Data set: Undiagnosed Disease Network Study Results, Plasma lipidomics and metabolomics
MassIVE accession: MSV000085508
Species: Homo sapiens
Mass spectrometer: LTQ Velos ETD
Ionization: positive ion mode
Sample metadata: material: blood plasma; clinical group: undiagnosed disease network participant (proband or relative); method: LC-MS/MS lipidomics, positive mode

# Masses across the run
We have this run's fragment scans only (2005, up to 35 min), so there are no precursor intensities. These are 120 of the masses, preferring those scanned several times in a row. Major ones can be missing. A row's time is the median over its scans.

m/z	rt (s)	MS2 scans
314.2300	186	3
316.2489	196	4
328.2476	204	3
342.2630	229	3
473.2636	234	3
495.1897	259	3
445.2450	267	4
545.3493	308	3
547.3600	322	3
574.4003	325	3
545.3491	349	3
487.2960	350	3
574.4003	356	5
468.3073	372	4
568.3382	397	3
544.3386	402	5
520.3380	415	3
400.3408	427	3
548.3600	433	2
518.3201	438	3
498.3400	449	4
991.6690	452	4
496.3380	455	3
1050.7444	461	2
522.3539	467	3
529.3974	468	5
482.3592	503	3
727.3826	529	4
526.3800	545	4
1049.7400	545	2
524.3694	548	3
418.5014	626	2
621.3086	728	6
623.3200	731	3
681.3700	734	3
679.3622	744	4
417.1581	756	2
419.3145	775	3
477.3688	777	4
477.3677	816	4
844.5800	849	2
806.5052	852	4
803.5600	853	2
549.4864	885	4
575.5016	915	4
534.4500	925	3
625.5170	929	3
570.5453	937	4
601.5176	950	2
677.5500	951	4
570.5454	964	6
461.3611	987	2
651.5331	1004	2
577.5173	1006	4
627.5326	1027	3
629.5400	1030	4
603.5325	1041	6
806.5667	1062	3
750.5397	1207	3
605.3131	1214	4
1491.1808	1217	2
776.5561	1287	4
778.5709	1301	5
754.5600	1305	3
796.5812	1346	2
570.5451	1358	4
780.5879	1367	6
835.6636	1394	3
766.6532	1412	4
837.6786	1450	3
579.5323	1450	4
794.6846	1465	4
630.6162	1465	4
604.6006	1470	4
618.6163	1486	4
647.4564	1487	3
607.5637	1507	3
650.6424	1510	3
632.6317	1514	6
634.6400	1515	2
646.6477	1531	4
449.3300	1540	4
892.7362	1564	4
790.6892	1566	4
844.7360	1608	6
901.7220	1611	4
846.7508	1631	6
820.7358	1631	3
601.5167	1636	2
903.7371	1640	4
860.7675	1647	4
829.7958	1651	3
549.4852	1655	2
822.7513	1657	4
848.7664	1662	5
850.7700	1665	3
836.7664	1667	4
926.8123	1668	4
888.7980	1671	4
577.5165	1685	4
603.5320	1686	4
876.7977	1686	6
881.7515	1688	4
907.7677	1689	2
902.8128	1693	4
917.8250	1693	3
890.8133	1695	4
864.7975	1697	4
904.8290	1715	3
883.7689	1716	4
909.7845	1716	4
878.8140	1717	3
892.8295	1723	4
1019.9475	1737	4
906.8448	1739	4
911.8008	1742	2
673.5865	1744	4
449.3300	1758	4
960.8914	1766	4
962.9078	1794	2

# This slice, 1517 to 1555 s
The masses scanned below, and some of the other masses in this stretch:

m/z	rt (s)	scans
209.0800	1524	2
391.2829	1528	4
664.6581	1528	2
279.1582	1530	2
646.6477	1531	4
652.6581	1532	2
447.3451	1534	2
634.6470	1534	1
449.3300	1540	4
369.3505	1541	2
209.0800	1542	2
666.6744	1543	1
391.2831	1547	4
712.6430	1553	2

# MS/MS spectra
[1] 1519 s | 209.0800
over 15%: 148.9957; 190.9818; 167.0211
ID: Ion formula C11H13O4+; adduct and structure open. A better scan would help confirm this. Some main peaks are unassigned, so the spectrum may be mixed.

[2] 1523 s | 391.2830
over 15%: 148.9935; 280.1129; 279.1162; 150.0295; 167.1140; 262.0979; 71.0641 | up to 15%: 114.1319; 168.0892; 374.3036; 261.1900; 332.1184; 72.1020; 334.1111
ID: Ion formula probably C24H39O4+. A better scan would help confirm this. Some main peaks are unassigned, so the spectrum may be mixed.

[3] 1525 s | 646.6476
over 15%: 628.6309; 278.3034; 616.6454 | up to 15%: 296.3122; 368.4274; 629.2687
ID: Likely inorganic or metal-containing ion. Estimated probability 0.80.

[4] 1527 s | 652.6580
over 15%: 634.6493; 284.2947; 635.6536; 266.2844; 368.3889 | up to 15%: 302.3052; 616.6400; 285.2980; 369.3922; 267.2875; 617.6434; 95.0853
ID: Lipid Cer 42:0;O2 (C42H85NO3, [M+H]+), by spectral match.
Peaks:
95.0853 C7H11+
266.2844 C18H36N+
284.2947 C18H38NO+
302.3052 C18H40NO2+
368.3889 C24H50NO+
616.6400 C42H82NO+ (2 H2O lost)
634.6493 C42H84NO2+ (H2O lost)

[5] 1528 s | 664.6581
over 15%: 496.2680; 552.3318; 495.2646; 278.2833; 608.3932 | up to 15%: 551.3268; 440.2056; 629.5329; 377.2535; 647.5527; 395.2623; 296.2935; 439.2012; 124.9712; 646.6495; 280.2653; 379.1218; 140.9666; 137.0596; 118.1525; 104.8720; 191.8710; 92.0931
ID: Ion formula probably C43H86NO3+. Some main peaks are unassigned, so the spectrum may be mixed.

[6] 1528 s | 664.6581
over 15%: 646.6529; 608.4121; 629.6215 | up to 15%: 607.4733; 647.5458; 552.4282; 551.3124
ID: Ion formula C43H86NO3+; adduct and structure open.

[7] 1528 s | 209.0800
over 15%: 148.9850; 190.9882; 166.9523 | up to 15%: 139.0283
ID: Ion formula probably C11H13O4+. Some main peaks are unassigned, so the spectrum may be mixed.

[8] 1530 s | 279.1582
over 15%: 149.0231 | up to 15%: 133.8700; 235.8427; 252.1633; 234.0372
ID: C16H23O4+; most likely C16H22O4 as [M+H]+. No structure assigned. Estimated probability 0.77.
Peaks:
149.0231 C8H5O3+ (C8H18O lost)
Possible structures for C16H22O4 [M+H]+ (probability):
Dibutyl phthalate, CCCCOC(=O)c1ccccc1C(=O)OCCCC: 0.28
Diisobutyl phthalate, CC(C)COC(=O)c1ccccc1C(=O)OCC(C)C: 0.09
Octyl hydrogen phthalate, CCCCCCCCOC(=O)c1ccccc1C(=O)O: 0.07
none of these: 0.56

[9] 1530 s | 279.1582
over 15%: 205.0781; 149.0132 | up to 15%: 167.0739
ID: Ion formula C16H23O4+; adduct and structure open. A better scan would help confirm this. Some main peaks are unassigned, so the spectrum may be mixed.

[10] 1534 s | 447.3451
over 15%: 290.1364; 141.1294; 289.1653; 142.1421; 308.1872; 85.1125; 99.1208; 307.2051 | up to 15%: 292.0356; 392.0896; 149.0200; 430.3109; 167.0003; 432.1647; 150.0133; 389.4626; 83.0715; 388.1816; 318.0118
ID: Ion formula probably C28H47O4+. Some main peaks are unassigned, so the spectrum may be mixed.

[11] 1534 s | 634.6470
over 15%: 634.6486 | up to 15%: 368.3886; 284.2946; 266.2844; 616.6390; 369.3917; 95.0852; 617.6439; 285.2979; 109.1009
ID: Comes out with scan 4, and the two masses fit one molecule, C42H85NO3, as [M+H]+ there and [M+H-H2O]+ here. The ion is then C42H84NO2+.
Peaks:
95.0852 C7H11+
109.1009 C8H13+
266.2844 C18H36N+
284.2946 C18H38NO+
368.3886 C24H50NO+
616.6390 C42H82NO+ (H2O lost)
634.6486 C42H84NO2+ (precursor)

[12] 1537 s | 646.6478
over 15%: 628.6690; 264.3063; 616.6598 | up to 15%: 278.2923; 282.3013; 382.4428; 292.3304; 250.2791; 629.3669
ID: Ion formula probably C43H84NO2+. A better scan would help confirm this. Some main peaks are unassigned, so the spectrum may be mixed.

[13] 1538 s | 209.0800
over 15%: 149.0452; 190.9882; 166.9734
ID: Likely siloxane background ion. Estimated probability 0.95.

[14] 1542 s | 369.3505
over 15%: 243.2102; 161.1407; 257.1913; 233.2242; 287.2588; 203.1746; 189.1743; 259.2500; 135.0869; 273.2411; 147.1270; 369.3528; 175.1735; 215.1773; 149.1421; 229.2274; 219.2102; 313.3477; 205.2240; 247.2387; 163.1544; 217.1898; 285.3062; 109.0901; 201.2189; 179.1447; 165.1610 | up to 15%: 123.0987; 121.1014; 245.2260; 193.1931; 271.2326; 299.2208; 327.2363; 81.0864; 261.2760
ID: Ion formula probably C27H45+. Some main peaks are unassigned, so the spectrum may be mixed.

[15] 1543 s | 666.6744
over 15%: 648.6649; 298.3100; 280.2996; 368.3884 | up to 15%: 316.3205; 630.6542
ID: A weak lead: Cer 43:0;O2, C43H87NO3, [M+H]+. Estimated probability 0.62.
Peaks:
280.2996 C19H38N+
298.3100 C19H40NO+
316.3205 C19H42NO2+
368.3884 C24H50NO+
630.6542 C43H84NO+ (2 H2O lost)
648.6649 C43H86NO2+ (H2O lost)

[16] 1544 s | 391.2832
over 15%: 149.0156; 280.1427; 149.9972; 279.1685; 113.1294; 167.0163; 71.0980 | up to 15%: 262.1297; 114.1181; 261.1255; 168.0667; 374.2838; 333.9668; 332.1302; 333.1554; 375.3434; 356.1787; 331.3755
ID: Ion formula C24H39O4+; adduct and structure open. A better scan would help confirm this. Some main peaks are unassigned, so the spectrum may be mixed.

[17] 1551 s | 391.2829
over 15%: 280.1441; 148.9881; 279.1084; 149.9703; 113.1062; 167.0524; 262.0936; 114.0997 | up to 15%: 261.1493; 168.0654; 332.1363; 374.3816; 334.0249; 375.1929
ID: Ion formula C24H39O4+; adduct and structure open. A better scan would help confirm this. Some main peaks are unassigned, so the spectrum may be mixed.

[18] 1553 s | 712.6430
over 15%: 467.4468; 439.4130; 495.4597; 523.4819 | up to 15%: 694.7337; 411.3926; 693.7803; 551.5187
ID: C43H86NO6+; most likely C43H82O6 as [M+NH4]+. No structure assigned. Estimated probability 0.78.
Peaks:
439.4130 C28H55O3+
467.4468 C30H59O3+

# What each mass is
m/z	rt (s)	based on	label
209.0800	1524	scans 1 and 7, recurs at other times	probably C11H13O4+ (the spectrum may be mixed) (perhaps background, or a peak's tail)
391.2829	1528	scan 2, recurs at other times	tentatively C24H39O4+ (the spectrum may be mixed) (perhaps background, or a peak's tail)
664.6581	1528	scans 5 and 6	tentatively C43H86NO3+ (the spectrum may be mixed)
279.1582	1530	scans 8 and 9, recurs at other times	probably C16H22O4 [M+H]+ (perhaps background, or a peak's tail)
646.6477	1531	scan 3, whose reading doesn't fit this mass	no label
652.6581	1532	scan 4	putatively Cer 42:0;O2, C42H85NO3 [M+H]+
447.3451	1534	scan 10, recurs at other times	tentatively C28H47O4+ (the spectrum may be mixed) (perhaps background, or a peak's tail)
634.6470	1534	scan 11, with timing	probably [M+H-H2O]+ of the molecule that gives 652.6581 (putatively Cer 42:0;O2)
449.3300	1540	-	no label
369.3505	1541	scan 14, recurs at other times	tentatively C27H45+ (the spectrum may be mixed) (perhaps background, or a peak's tail)
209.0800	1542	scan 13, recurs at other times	probably a siloxane background ion (perhaps background, or a peak's tail)
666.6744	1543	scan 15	tentatively Cer 43:0;O2, C43H87NO3 [M+H]+
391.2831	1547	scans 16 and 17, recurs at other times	probably C24H39O4+ (the spectrum may be mixed) (perhaps background, or a peak's tail)
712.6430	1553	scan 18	probably C43H82O6 [M+NH4]+

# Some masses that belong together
- At 1532 s, 2 masses probably come from one molecule, putatively Cer 42:0;O2 (C42H85NO3): 652.6581 [M+H]+ and 634.6470 [M+H-H2O]+.